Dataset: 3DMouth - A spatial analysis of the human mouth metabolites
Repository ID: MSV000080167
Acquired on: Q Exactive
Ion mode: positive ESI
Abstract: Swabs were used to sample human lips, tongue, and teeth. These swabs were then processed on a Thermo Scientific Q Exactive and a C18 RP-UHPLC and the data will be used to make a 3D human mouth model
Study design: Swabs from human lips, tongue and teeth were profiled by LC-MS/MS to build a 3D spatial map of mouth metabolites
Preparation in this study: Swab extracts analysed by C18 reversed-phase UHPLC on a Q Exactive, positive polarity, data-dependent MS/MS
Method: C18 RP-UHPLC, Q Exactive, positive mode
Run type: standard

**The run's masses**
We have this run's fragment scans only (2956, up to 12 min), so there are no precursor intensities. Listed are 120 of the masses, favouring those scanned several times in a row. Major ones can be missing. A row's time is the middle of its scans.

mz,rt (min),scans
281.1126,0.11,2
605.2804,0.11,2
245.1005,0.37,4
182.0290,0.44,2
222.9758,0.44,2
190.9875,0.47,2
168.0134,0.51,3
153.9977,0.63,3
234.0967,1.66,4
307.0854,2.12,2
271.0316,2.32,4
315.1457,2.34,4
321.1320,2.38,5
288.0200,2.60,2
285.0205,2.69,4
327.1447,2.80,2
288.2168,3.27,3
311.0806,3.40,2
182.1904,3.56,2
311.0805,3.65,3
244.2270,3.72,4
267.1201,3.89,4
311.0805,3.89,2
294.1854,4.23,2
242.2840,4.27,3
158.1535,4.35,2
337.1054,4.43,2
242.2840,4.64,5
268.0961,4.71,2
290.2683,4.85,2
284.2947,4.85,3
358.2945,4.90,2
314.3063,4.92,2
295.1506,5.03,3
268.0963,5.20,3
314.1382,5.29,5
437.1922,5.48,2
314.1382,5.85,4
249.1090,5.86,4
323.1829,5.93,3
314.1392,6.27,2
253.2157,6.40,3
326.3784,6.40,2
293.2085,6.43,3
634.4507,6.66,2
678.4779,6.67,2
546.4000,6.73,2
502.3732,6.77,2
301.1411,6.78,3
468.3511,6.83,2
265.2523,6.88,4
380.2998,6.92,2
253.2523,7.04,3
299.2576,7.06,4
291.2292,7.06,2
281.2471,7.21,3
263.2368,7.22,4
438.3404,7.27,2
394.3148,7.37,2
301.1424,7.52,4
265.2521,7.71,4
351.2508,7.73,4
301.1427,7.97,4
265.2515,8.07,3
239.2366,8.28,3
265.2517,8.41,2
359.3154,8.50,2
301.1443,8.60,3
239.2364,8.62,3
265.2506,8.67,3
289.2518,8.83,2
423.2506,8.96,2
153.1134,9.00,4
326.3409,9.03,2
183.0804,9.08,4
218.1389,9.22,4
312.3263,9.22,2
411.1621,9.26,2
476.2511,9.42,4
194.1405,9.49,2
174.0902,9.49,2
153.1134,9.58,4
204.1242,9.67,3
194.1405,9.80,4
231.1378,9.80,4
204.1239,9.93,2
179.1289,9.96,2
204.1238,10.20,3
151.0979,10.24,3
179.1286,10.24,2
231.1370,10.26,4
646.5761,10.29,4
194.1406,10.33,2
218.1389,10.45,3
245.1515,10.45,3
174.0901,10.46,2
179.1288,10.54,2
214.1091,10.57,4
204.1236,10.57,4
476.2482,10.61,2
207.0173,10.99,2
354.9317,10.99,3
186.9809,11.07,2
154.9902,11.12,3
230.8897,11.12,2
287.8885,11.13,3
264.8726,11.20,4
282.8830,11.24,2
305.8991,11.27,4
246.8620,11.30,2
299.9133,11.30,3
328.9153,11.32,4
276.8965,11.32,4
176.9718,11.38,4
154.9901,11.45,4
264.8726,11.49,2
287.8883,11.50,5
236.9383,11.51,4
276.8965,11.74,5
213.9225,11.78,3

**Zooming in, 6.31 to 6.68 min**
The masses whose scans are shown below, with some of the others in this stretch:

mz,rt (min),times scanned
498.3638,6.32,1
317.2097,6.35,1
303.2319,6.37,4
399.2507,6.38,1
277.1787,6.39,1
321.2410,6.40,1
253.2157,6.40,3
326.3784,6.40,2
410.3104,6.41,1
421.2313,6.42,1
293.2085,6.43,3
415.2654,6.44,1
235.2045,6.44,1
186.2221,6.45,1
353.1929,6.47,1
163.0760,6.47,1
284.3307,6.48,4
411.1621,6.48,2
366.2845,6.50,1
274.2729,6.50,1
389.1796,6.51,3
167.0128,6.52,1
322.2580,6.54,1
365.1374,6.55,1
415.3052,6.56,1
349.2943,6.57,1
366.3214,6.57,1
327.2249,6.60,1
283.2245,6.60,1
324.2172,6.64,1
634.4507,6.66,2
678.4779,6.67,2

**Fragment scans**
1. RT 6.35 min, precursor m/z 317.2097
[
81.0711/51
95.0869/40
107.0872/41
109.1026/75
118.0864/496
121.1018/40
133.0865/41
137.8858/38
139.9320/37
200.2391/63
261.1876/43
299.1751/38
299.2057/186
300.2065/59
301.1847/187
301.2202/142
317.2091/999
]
Ion formula C18H30NaO3+; adduct and structure open. This ion alone may not settle the call.

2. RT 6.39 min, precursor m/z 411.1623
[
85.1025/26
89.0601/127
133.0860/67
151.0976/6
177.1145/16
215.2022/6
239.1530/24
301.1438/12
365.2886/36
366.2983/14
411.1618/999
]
C18H28NaO9+; most likely C18H28O9 as [M+Na]+. No structure assigned. This ion alone may not settle the call. (p = 0.80).
Assigned peaks: 85.1025: C6H13+; 89.0601: C4H9O2+; 133.0860: C6H13O3+; 151.0976: C6H15O4+; 301.1438: C16H22NaO4+ (C2H6O5 lost); 411.1618: C18H28NaO9+ (precursor)

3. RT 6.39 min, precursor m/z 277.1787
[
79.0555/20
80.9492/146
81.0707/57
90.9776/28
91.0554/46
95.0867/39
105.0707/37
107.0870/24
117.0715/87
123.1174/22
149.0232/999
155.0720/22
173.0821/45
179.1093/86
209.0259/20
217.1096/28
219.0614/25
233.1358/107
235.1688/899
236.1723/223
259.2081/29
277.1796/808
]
C17H25O3+; most likely C17H24O3 as [M+H]+. No structure assigned. (p = 0.84).
Assigned peaks: 81.0707: C6H9+ (C11H16O3 lost); 91.0554: C7H7+ (C10H18O3 lost); 149.0232: C8H5O3+ (C9H20 lost); 235.1688: C15H23O2+ (C2H2O lost); 277.1796: C17H25O3+ (precursor)
Candidates for C17H24O3 [M+H]+, with the chance of each: (2,6-ditert-butyl-4-formylphenyl) acetate, CC(=O)Oc1c(C(C)(C)C)cc(C=O)cc1C(C)(C)C (0.17); (2,4-ditert-butyl-6-formylphenyl) acetate, CC(=O)Oc1c(C=O)cc(C(C)(C)C)cc1C(C)(C)C (0.03); not listed (0.80)

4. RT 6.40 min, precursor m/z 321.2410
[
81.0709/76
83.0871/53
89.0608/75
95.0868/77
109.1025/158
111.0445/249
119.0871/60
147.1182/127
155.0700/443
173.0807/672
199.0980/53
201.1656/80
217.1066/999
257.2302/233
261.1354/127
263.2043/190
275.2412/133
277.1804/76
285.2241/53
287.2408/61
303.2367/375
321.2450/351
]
Tentative composition C20H33O3+. A better scan would help confirm this. Much of the strong signal is not assigned to this ion.

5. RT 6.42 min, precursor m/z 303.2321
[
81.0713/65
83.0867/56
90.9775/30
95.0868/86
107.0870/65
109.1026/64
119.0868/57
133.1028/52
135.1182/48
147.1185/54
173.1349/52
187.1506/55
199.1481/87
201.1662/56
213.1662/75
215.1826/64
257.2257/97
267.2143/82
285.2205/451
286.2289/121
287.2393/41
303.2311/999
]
Ion formula C20H31O2+; adduct and structure open. (p = 1.00).
Assigned peaks: 81.0713: C6H9+; 83.0867: C6H11+; 95.0868: C7H11+; 107.0870: C8H11+ (C12H20O2 lost); 109.1026: C8H13+ (C12H18O2 lost); 119.0868: C9H11+ (C11H20O2 lost); 135.1182: C10H15+ (C10H16O2 lost); 199.1481: C15H19+ (C5H12O2 lost); 257.2257: C19H29+ (CH2O2 lost); 285.2205: C20H29O+ (H2O lost); 286.2289: C20H30O+•; 303.2311: C20H31O2+ (precursor)

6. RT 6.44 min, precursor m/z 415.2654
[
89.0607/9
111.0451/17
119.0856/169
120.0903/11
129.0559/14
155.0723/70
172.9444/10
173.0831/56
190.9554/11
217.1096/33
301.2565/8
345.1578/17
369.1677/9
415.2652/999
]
Fragments with one fitting formula: 129.0559 C6H9O3+, 119.0856 C9H11+, 111.0451 C6H7O2+, 89.0607 C4H9O2+. No formula scored well. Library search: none.

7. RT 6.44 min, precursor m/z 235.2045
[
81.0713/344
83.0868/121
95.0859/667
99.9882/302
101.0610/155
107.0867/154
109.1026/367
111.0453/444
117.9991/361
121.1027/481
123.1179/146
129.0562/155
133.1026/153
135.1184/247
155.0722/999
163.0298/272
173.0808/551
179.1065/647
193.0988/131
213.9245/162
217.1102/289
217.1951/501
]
Mass differences fit H2O to 217.1951. Fragments with one fitting formula: 95.0859 C7H11+, 83.0868 C6H11+. No formula scored well. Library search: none.

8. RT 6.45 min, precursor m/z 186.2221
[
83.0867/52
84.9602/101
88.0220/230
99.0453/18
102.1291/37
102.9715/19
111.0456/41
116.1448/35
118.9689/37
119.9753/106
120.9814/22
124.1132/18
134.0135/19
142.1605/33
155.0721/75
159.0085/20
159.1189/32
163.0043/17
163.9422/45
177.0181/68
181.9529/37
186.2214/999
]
Ion formula C12H28N+; adduct and structure open. Possibly formed in the source.

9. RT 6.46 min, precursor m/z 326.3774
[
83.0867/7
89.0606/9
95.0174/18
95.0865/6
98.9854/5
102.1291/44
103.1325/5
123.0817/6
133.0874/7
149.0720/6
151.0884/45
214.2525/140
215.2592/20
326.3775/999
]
Tentative composition C22H48N+. (p = 0.77).
Assigned peaks: 83.0867: C6H11+; 102.1291: C6H16N+; 214.2525: C14H32N+ (C8H16 lost); 326.3775: C22H48N+ (precursor)

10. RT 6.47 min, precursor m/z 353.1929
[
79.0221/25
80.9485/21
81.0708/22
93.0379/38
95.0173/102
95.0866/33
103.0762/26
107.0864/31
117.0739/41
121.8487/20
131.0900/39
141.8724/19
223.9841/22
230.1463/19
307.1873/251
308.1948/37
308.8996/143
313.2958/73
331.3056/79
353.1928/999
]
Tentative composition C17H30NaO6+. The call may need more than this one scan.

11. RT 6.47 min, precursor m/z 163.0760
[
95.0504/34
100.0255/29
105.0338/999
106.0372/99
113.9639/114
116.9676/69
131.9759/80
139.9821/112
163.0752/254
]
Ion formula C10H11O2+; adduct and structure open. (p = 0.94).
Assigned peaks: 105.0338: C7H5O+ (C3H6O lost); 163.0752: C10H11O2+ (precursor)
Candidates, with the chance of each: 3-hydroxypropyl benzoate, O=C(OCCCO)c1ccccc1 as [M+H-H2O]+ (0.05); Benzoylacetone, CC(=O)CC(=O)c1ccccc1 as [M+H]+ (0.05); Allyl benzoate, C=CCOC(=O)c1ccccc1 as [M+H]+ (0.04); not listed (0.86)

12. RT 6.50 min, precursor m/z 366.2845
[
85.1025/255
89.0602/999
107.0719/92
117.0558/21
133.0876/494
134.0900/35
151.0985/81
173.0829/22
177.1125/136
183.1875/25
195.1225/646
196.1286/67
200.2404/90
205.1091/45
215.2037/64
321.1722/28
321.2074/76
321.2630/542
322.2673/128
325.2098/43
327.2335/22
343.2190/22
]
Mass differences fit CH3NO to 321.2630. Formula candidates: C18H40NO6+ 0.57. Top candidate: [M+NH4]+ of C18H36O6. Under C18H40NO6+: peaks explained: 321.2630 C17H37O5+, 195.1225 C8H19O5+, 177.1125 C8H17O4+, 89.0602 C4H9O2+, 85.1025 C6H13+. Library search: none.

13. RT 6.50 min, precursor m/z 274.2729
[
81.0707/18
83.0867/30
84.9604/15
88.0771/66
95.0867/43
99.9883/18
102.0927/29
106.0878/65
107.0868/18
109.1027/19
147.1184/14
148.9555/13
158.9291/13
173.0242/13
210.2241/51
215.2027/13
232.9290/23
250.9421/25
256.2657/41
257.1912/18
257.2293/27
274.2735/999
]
Tentative composition C16H36NO2+. (p = 0.76).
Assigned peaks: 81.0707: C6H9+; 83.0867: C6H11+; 88.0771: C4H10NO+ (C12H26O lost); 95.0867: C7H11+; 102.0927: C5H12NO+ (C11H24O lost); 106.0878: C4H12NO2+ (C12H24 lost); 107.0868: C8H11+; 109.1027: C8H13+; 215.2027: C13H27O2+ (C3H9N lost); 256.2657: C16H34NO+ (H2O lost); 274.2735: C16H36NO2+ (precursor)
Candidates, with the chance of each: Palmitic acid, CCCCCCCCCCCCCCCC(=O)O as [M+NH4]+ (0.29); Lauryldiethanolamine, CCCCCCCCCCCCN(CCO)CCO as [M+H]+ (0.05); not listed (0.66)

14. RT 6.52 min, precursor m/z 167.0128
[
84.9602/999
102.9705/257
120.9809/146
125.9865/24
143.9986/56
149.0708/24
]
Probably not a sample metabolite as such: calcium adduct ion, CaC5H7N2O2+. (p = 0.89)

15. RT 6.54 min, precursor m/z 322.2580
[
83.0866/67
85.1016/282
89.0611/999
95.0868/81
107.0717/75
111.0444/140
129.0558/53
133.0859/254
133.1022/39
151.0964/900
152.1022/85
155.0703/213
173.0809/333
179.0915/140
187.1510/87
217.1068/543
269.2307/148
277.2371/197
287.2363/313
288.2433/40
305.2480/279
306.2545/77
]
C16H36NO5+; most likely C16H32O5 as [M+NH4]+. No structure assigned. (p = 0.80).
Assigned peaks: 83.0866: C6H11+; 85.1016: C6H13+; 89.0611: C4H9O2+; 95.0868: C7H11+; 107.0717: C4H11O3+; 111.0444: C6H7O2+; 129.0558: C6H9O3+; 133.0859: C6H13O3+ (C10H23NO2 lost); 151.0964: C6H15O4+ (C10H21NO lost); 155.0703: C8H11O3+; 173.0809: C8H13O4+; 179.0915: C7H15O5+ (C9H21N lost); 277.2371: C15H33O4+ (CH3NO lost)
Candidates for C16H32O5 [M+NH4]+, with the chance of each: CCCCCCCCCOCCOCCOCCOC=O (in silico) (0.11); not listed (0.89)

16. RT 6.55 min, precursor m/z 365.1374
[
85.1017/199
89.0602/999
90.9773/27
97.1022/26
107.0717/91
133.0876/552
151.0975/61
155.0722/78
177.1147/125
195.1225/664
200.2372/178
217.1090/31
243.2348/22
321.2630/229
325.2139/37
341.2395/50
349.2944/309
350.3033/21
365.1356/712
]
Tentative composition C20H22NaO5+. This ion alone may not settle the call.

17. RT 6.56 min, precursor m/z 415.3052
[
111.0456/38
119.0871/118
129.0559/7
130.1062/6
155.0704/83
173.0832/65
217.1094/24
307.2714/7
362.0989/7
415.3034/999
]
Ion formula C21H44NaO6+; adduct and structure open. This ion alone may not settle the call.

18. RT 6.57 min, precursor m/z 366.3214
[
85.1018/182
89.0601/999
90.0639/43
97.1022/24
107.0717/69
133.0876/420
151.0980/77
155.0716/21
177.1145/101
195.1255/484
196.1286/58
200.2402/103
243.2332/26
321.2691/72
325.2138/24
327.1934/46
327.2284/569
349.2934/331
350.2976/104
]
Ion formula C19H44NO5+; adduct and structure open. This ion alone may not settle the call.

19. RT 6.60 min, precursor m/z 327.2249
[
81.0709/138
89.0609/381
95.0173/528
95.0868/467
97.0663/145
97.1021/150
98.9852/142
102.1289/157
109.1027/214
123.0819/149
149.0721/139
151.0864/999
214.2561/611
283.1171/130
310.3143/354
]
Fragments with one fitting formula: 123.0819 C8H11O+, 102.1289 C6H16N+, 97.1021 C7H13+, 95.0868 C7H11+, 89.0609 C4H9O2+, 81.0709 C6H9+. Often a marker: 89.0609 (polyethylene glycol unit); isomers are possible. No formula scored well. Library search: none.

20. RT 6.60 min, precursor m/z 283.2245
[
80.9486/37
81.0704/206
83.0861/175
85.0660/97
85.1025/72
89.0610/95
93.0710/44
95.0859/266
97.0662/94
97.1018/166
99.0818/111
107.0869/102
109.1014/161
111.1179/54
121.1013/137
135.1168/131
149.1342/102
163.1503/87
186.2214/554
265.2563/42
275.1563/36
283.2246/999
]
Tentative composition C15H32NaO3+. This ion alone may not settle the call. (p = 0.88).
Assigned peaks: 81.0704: C6H9+; 83.0861: C6H11+; 85.0660: C5H9O+; 85.1025: C6H13+ (C9H19NaO3 lost); 93.0710: C7H9+; 95.0859: C7H11+; 97.0662: C6H9O+; 97.1018: C7H13+; 99.0818: C6H11O+; 107.0869: C8H11+; 109.1014: C8H13+; 111.1179: C8H15+; 121.1013: C9H13+; 135.1168: C10H15+; 283.2246: C15H32NaO3+ (precursor)

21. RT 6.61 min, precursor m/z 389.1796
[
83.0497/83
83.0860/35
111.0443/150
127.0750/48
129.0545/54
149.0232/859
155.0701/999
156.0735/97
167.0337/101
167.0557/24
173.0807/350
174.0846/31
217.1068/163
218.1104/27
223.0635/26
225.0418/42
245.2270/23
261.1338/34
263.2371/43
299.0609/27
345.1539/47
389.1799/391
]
[M+H]+ of C18H28O9; best candidate, uncertain: 1,4,7,14,17-pentaoxacyclotricosane-8,13,18,23-tetrone, O=C1CCCCC(=O)OCCOC(=O)CCCCC(=O)OCCOCCO1. (p = 0.65).
Assigned peaks: 83.0497: C5H7O+; 111.0443: C6H7O2+; 127.0750: C7H11O2+; 129.0545: C6H9O3+; 149.0232: C8H5O3+; 155.0701: C8H11O3+; 167.0337: C8H7O4+; 173.0807: C8H13O4+; 217.1068: C10H17O5+ (C8H12O4 lost); 345.1539: C16H25O8+ (C2H4O lost); 389.1799: C18H29O9+ (precursor)
Candidates for C18H28O9 [M+H]+, with the chance of each: 1,4,7,14,17-pentaoxacyclotricosane-8,13,18,23-tetrone, O=C1CCCCC(=O)OCCOC(=O)CCCCC(=O)OCCOCCO1 (0.65); not listed (0.35)

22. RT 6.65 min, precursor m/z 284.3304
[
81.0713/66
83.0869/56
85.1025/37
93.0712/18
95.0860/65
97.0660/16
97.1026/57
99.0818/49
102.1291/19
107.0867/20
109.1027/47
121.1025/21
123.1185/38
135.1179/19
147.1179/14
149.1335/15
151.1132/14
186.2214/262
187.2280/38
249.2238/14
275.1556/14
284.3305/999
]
Tentative composition C19H42N+. A better scan would help confirm this. (p = 0.90).
Assigned peaks: 83.0869: C6H11+; 85.1025: C6H13+ (C13H29N lost); 97.1026: C7H13+; 102.1291: C6H16N+ (C13H26 lost); 186.2214: C12H28N+ (C7H14 lost); 284.3305: C19H42N+ (precursor)

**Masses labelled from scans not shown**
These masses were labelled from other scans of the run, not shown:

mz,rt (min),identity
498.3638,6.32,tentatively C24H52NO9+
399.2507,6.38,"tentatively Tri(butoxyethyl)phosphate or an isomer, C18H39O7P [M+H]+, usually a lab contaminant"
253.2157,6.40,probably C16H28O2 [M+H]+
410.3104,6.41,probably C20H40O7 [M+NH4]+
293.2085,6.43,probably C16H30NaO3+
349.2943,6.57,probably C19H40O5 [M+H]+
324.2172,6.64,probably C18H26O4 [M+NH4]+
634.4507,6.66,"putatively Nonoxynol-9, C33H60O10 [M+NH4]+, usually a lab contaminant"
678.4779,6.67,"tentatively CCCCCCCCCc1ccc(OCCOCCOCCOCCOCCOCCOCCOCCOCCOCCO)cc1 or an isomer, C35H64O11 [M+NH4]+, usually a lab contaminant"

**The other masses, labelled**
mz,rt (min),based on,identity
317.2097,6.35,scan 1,probably C18H30NaO3+
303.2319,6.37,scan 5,C20H31O2+
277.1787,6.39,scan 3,probably C17H24O3 [M+H]+
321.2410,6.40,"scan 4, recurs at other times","tentatively C20H33O3+ (the spectrum may be mixed) (perhaps background, or a peak's tail)"
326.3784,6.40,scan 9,tentatively C22H48N+
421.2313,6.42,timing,"probably [M+Na]+ of the molecule that gives 399.2507 (tentatively Tri(butoxyethyl)phosphate or an isomer), usually a lab contaminant"
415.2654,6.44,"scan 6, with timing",probably [M+Na]+ of the molecule that gives 410.3104 (C20H40O7)
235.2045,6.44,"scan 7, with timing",probably [M+H-H2O]+ of the molecule that gives 253.2157 (C16H28O2)
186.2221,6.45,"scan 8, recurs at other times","probably C12H28N+ (perhaps background, or a peak's tail)"
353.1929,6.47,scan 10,tentatively C17H30NaO6+
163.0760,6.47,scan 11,C10H11O2+
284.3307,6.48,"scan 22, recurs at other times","tentatively C19H42N+ (perhaps background, or a peak's tail)"
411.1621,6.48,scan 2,probably C18H28O9 [M+Na]+
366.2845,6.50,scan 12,no label
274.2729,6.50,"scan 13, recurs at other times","tentatively C16H36NO2+ (perhaps background, or a peak's tail)"
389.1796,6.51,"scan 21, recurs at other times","tentatively 1,4,7,14,17-pentaoxacyclotricosane-8,13,18,23-tetrone, C18H28O9 [M+H]+, usually a lab contaminant (perhaps background, or a peak's tail)"
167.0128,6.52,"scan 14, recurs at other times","probably a calcium adduct ion (perhaps background, or a peak's tail)"
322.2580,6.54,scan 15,probably C16H32O5 [M+NH4]+
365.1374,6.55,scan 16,tentatively C20H22NaO5+
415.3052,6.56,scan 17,probably C21H44NaO6+
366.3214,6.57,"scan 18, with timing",probably [M+NH4]+ of the molecule that gives 349.2943 (C19H40O5)
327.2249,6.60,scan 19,no label
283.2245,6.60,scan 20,tentatively C15H32NaO3+

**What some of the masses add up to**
- At 6.38 min, 2 masses probably come from one molecule, tentatively Tri(butoxyethyl)phosphate or an isomer (C18H39O7P), usually a lab contaminant: 399.2507 [M+H]+ and 421.2313 [M+Na]+.
- At 6.40 min, 2 masses probably come from one molecule, C16H28O2: 253.2157 [M+H]+ and 235.2045 [M+H-H2O]+.
- At 6.41 min, 2 masses probably come from one molecule, C20H40O7: 410.3104 [M+NH4]+ and 415.2654 [M+Na]+.
- At 6.57 min, 2 masses probably come from one molecule, C19H40O5: 349.2943 [M+H]+ and 366.3214 [M+NH4]+.